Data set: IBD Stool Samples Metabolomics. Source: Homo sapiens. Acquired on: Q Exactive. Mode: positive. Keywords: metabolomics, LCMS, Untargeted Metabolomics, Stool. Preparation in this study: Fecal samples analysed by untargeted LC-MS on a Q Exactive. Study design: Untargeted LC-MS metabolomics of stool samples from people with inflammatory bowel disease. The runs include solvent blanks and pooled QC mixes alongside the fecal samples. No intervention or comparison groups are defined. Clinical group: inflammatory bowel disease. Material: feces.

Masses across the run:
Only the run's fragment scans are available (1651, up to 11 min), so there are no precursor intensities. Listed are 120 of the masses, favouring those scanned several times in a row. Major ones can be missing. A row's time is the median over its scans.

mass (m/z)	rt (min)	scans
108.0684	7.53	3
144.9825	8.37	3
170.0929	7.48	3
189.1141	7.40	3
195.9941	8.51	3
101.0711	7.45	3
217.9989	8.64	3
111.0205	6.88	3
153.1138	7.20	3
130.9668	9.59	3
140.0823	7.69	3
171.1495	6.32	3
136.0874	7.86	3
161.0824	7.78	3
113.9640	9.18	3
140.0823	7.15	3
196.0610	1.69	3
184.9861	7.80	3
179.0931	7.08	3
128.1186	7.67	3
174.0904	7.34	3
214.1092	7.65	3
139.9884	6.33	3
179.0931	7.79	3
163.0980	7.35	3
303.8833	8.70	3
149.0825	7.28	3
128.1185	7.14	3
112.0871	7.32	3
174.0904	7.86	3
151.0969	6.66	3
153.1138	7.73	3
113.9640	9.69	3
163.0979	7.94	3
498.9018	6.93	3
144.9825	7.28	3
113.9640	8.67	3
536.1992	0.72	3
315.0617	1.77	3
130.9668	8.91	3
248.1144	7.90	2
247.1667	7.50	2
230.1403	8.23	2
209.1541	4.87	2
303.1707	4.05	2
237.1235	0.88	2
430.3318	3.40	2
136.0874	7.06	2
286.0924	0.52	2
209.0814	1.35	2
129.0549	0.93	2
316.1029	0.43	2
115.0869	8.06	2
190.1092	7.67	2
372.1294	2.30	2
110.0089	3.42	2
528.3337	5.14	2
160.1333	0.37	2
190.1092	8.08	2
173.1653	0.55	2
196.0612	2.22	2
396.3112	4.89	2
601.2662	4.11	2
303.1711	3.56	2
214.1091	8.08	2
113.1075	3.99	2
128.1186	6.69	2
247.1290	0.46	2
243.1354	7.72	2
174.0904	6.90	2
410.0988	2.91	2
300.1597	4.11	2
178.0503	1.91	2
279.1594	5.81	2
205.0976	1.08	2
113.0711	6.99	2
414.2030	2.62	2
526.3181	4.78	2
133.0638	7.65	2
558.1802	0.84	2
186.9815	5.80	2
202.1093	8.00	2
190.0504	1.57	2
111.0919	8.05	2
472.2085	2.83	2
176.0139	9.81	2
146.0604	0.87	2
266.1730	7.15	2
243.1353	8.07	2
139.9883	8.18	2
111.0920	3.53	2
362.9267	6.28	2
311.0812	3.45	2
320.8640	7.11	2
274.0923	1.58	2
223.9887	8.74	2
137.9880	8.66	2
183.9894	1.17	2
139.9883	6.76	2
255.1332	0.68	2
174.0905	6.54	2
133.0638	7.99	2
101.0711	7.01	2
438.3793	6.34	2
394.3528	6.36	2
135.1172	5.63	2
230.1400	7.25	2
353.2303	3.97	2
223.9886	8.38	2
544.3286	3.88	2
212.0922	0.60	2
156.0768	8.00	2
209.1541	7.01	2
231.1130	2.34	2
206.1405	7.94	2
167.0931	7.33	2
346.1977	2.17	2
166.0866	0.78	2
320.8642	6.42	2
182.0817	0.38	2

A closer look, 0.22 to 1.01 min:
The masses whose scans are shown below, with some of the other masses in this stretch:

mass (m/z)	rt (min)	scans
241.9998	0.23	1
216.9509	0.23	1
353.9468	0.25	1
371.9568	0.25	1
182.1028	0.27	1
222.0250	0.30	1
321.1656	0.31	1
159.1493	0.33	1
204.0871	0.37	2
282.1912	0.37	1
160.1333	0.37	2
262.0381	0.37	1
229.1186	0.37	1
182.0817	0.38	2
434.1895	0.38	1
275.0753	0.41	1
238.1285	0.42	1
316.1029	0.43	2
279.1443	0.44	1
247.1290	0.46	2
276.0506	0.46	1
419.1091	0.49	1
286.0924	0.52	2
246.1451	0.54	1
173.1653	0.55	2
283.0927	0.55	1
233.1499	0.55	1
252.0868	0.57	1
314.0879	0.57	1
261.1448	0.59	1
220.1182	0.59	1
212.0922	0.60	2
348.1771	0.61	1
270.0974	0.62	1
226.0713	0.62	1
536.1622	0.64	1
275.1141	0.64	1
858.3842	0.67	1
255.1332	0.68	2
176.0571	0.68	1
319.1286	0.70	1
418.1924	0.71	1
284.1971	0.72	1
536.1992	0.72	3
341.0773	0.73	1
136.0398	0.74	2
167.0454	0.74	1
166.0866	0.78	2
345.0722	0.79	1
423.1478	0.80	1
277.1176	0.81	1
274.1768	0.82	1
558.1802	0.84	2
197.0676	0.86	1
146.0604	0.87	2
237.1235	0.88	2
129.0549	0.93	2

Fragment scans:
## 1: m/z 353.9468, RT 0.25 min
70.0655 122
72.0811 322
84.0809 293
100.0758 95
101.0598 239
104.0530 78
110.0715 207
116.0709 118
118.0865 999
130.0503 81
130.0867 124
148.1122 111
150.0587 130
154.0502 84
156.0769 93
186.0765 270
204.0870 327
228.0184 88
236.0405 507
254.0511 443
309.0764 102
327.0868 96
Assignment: Fragments with one fitting formula: 118.0865 C5H12NO2+, 110.0715 C5H8N3+, 101.0598 C5H9O2+, 84.0809 C5H10N+, 72.0811 C4H10N+. Possible markers: 110.0715 (histidine immonium), 84.0809 (lysine or pipecolate immonium).

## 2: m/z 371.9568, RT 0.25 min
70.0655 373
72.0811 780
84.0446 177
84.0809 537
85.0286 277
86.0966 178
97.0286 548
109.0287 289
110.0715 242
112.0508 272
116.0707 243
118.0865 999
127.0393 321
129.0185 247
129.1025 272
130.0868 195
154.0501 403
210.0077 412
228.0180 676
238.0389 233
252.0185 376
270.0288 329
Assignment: Fragments with one fitting formula: 154.0501 C7H8NO3+, 118.0865 C5H12NO2+, 97.0286 C5H5O2+, 84.0809 C5H10N+, 72.0811 C4H10N+. Possible markers: 84.0809 (lysine or pipecolate immonium).

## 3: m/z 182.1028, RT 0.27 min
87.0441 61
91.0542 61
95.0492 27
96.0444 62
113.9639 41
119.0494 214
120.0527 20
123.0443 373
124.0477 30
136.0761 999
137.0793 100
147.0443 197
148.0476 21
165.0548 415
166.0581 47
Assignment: No annotation.

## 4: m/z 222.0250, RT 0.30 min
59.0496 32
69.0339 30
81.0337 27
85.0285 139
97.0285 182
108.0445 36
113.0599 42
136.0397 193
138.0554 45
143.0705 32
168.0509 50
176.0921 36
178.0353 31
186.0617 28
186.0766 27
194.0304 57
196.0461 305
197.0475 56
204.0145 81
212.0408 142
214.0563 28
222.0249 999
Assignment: Precursor loses H2O to 204.0145, CO to 194.0304, CO2 to 178.0353.

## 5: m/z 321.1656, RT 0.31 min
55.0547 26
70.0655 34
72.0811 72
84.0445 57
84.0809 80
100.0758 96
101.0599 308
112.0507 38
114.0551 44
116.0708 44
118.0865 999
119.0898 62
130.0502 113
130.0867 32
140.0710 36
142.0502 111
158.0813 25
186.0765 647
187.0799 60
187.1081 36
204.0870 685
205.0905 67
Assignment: Precursor loses C8H13NO5 to 118.0865. Fragments with one fitting formula: 142.0502 C6H8NO3+, 130.0502 C5H8NO3+, 118.0865 C5H12NO2+, 101.0599 C5H9O2+, 100.0758 C5H10NO+. Formula candidates: C13H25N2O7+ 0.44.

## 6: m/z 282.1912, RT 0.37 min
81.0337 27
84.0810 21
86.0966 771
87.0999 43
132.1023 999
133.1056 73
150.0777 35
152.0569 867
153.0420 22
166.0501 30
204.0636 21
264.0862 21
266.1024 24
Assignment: Ion C12H28NO6+, likely [M+H]+ of C12H27NO6; structure open. A better scan would help confirm this. (p = 0.89).
Structure candidates for C12H27NO6 [M+H]+, most likely first: OCCOCCOCCOCCN(CCO)CCO, p=10% | OCCOCCNCCOCCOCCOCCO, p=5% | something else, p=85%

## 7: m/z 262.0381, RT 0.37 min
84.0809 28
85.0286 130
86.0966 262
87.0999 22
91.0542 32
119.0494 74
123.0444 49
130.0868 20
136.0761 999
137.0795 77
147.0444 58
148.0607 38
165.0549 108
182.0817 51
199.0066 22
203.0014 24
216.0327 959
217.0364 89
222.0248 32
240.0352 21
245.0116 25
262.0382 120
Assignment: Precursor loses CH2O2 to 216.0327. [M+H]+ of C9H11NO6S, probably tyrosine O-sulfate, NC(Cc1ccc(OS(=O)(=O)O)cc1)C(=O)O. (p = 0.73). Likely class: Carboxylic acids and derivatives.
Structure candidates for C9H11NO6S [M+H]+, most likely first: tyrosine O-sulfate, NC(Cc1ccc(OS(=O)(=O)O)cc1)C(=O)O, p=73% | N-sulfotyrosine, O=C(O)C(Cc1ccc(O)cc1)NS(=O)(=O)O, p=5% | something else, p=22%

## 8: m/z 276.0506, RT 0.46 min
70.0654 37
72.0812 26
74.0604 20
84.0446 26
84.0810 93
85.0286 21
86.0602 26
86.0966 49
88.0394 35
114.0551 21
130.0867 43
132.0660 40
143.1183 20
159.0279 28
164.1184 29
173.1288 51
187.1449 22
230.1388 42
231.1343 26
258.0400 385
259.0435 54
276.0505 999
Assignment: Precursor loses H2O to 258.0400. Ion C13H10NO6+, likely [M+H]+ of C13H9NO6; structure open. A better scan would help confirm this. (p = 0.92)

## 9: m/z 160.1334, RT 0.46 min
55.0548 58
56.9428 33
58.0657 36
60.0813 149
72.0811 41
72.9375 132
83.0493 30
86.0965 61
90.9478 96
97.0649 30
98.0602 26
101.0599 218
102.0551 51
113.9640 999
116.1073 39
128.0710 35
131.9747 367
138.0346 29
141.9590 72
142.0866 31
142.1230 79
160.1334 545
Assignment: Precursor loses C3H9N to 101.0599. Composition C8H18NO2+; not identified further. Much of the strong signal is not assigned to this ion.

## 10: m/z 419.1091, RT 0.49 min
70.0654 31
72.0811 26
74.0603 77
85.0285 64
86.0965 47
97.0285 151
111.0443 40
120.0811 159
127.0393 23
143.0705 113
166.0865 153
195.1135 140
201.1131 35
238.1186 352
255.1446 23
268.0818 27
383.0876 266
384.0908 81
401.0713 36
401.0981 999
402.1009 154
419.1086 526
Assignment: Precursor loses H2O to 401.0981, 2 H2O to 383.0876. Fragments with one fitting formula: 143.0705 C7H11O3+, 120.0811 C8H10N+, 97.0285 C5H5O2+, 85.0285 C4H5O2+, 74.0603 C3H8NO+. Possible markers: 120.0811 (phenylalanine immonium).

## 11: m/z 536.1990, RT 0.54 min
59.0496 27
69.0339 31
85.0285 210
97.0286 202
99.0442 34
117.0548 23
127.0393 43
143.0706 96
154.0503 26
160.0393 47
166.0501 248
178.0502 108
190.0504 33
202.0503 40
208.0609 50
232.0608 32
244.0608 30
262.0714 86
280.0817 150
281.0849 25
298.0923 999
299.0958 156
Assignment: Fragments with one fitting formula: 143.0706 C7H11O3+, 97.0286 C5H5O2+, 85.0285 C4H5O2+. Formula candidates: C22H34NO14+ 0.76; C23H38NO9S2+ 0.16. The first would be C22H30O14 as [M+NH4]+.

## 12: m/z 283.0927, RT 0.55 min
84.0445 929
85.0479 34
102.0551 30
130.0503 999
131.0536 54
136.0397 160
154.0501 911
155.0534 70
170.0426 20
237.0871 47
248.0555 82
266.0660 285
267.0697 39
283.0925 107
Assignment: Precursor loses NH3 to 266.0660, C5H7NO3 to 154.0501. Ion C12H15N2O6+, likely [M+H]+ of C12H14N2O6; structure open. (p = 1.00). Likely class: Carboxylic acids and derivatives.
Structure candidates for C12H14N2O6 [M+H]+, most likely first: NC(CCC(=O)Nc1ccc(O)c(C(=O)O)c1)C(=O)O, p=6% | NC(CCC(=O)Nc1cc(C(=O)O)ccc1O)C(=O)O (in silico), p=4% | something else, p=90%

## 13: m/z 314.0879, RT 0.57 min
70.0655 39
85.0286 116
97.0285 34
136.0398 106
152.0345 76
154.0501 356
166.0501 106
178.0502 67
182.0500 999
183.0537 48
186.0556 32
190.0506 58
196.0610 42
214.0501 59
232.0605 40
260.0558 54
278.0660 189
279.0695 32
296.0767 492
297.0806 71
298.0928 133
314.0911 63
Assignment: Precursor loses H2O to 296.0767, 2 H2O to 278.0660. Ion C13H16NO8+, likely [M+H]+ of C13H15NO8; structure open. (p = 0.90) Likely class: Benzene and substituted derivatives.

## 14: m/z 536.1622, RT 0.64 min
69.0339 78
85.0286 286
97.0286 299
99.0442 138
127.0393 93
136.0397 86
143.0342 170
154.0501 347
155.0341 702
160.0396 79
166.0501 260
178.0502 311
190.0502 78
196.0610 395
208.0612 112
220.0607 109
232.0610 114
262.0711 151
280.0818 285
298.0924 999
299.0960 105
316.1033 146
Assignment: Fragments with one fitting formula: 155.0341 C7H7O4+, 154.0501 C7H8NO3+, 143.0342 C6H7O4+, 97.0286 C5H5O2+, 85.0286 C4H5O2+.

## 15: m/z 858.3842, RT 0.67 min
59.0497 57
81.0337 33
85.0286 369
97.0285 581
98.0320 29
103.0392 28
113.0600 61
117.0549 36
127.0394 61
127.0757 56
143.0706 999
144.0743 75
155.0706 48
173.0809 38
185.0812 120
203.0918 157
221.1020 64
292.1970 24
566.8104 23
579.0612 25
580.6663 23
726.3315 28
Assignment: Tentative composition C33H64NO24+. (p = 0.58)

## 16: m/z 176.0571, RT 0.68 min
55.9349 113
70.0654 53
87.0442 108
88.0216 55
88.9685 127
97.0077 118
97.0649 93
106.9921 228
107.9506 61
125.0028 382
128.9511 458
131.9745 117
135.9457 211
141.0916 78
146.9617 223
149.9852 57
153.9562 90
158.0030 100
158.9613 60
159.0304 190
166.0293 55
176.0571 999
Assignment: Precursor loses NH3 to 159.0304. Tentative composition C7H6N5O+. This spectrum alone may not be enough to confirm it. Much of the strong signal is not assigned to this ion.

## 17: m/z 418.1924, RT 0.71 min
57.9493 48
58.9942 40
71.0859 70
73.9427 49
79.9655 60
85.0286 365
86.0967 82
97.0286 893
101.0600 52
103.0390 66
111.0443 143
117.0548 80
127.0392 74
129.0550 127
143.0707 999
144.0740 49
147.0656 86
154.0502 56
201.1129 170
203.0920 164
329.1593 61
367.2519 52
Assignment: Ion C15H32NO12+, likely [M+NH4]+ of C15H28O12; structure open. (p = 0.89).
Structure candidates for C15H28O12 [M+NH4]+, most likely first: CC(O)COC1C(O)C(CO)OC(OC2C(CO)OC(O)C(O)C2O)C1O, p=5% | CC(O)COCC1OC(OC2(CO)OC(CO)C(O)C2O)C(O)C(O)C1O, p=5% | CC(O)COC1C(OC2C(CO)OC(O)C(O)C2O)OC(CO)C(O)C1O, p=4% | something else, p=86%

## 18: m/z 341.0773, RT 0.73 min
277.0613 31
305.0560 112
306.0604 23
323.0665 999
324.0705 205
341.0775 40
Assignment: Precursor loses H2O to 323.0665, 2 H2O to 305.0560. Tentative composition C17H13N2O6+. (p = 0.60).
Structure candidates for C17H12N2O6 [M+H]+, most likely first: Nc1[nH]c(=O)c(C(=O)O)c(-c2c(O)ccc3ccccc23)c1C(=O)O, p=6% | O=C(O)c1cccc(Nc2c(Nc3ccccc3O)c(=O)c2=O)c1O, p=5% | something else, p=89%

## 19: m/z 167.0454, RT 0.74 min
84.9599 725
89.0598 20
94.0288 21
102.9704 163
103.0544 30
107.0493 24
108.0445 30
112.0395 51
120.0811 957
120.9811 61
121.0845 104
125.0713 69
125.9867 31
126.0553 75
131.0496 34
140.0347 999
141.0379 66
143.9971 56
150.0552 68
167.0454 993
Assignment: Likely calcium adduct ion: CaCH11N4O3+. (p = 0.51)

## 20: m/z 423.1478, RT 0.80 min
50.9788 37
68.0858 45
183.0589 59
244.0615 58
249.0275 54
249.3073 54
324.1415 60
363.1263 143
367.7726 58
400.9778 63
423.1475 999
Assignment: Precursor loses C2H4O2 to 363.1263. Composition C15H28NaO12+; not identified further. Another ion of the same compound would help confirm this.

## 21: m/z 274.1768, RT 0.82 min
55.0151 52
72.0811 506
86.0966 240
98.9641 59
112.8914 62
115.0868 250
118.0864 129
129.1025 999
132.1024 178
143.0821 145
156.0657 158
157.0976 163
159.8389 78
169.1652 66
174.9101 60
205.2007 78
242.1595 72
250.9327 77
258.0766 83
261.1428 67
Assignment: Tentative composition C12H24N3O4+. (p = 0.55).
Structure candidates for C12H23N3O4 [M+H]+, most likely first: Gly-Val-Val, CC(C)C(NC(=O)C(NC(=O)CN)C(C)C)C(=O)O, p=13% | Val-Gly-Val, CC(C)C(N)C(=O)NCC(=O)NC(C(=O)O)C(C)C, p=5% | CC(C)CC(NC(N)=O)C(=O)NC(C(=O)O)C(C)C, p=4% | something else, p=78%

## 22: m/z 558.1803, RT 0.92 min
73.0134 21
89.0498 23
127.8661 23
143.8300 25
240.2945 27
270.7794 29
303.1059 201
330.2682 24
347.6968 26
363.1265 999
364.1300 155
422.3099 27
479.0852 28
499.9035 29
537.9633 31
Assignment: Formula candidates: C28H32NO9S+ 0.51. The first would be C28H31NO9S as [M+H]+.

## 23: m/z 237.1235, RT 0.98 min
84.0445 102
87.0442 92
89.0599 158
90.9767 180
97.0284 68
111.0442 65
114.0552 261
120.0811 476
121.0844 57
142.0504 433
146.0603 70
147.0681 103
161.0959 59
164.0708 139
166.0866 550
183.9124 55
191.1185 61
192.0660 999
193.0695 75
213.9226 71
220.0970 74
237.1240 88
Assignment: Ion C12H17N2O3+, likely [M+H]+ of C12H16N2O3; structure open. (p = 0.74). Likely class: Carboxylic acids and derivatives.
Structure candidates for C12H16N2O3 [M+H]+, most likely first: Ala-phe, CC(N)C(=O)NC(Cc1ccccc1)C(=O)O, p=10% | something else, p=90%

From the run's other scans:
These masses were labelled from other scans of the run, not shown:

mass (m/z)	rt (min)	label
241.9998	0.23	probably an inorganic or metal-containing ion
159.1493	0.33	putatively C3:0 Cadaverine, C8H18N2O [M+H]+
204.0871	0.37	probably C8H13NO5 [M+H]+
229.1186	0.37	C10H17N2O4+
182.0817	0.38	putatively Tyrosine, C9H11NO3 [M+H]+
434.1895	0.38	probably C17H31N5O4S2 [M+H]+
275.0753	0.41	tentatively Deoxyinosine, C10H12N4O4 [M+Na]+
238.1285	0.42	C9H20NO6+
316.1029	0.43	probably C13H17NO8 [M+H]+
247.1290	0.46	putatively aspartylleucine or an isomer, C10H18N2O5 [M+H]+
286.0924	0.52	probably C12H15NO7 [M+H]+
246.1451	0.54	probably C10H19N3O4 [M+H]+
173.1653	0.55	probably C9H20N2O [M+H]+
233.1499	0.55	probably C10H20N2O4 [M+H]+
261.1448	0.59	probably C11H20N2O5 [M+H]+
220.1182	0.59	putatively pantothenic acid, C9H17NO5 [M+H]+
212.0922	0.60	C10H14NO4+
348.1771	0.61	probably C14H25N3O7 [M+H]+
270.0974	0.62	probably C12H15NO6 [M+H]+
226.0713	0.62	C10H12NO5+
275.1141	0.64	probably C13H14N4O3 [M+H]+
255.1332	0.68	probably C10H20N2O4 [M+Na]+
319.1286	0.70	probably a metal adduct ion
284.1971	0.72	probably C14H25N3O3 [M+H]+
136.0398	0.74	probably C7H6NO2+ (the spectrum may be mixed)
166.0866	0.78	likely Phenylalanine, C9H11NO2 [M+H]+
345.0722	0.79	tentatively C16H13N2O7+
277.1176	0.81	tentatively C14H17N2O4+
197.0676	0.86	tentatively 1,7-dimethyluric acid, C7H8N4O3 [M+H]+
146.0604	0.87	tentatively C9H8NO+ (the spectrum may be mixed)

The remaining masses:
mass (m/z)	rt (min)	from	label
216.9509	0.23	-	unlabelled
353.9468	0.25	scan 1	unlabelled
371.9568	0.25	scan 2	unlabelled
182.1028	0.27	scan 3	unlabelled
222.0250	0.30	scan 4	unlabelled
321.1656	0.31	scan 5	unlabelled
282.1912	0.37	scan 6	probably C12H27NO6 [M+H]+
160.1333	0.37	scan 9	probably C8H18NO2+ (the spectrum may be mixed)
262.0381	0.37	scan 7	likely tyrosine O-sulfate, C9H11NO6S [M+H]+
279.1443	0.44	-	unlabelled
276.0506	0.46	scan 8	probably C13H9NO6 [M+H]+
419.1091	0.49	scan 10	unlabelled
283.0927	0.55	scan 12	probably C12H14N2O6 [M+H]+
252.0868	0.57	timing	probably [M+H-H2O]+ of the molecule that gives 270.0974 (C12H15NO6)
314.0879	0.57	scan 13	probably C13H15NO8 [M+H]+
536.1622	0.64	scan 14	unlabelled
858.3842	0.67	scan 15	tentatively C33H64NO24+
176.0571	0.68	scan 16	tentatively C7H6N5O+ (the spectrum may be mixed)
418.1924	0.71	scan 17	probably C15H28O12 [M+NH4]+
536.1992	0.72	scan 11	unlabelled
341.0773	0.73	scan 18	tentatively C17H13N2O6+
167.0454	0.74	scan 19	probably a calcium adduct ion
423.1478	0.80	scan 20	probably C15H28NaO12+
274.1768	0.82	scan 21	tentatively C12H24N3O4+
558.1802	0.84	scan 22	unlabelled
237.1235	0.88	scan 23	probably C12H16N2O3 [M+H]+
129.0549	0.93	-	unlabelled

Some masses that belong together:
- At 0.62 min, 2 masses probably come from one molecule, C12H15NO6: 270.0974 [M+H]+ and 252.0868 [M+H-H2O]+.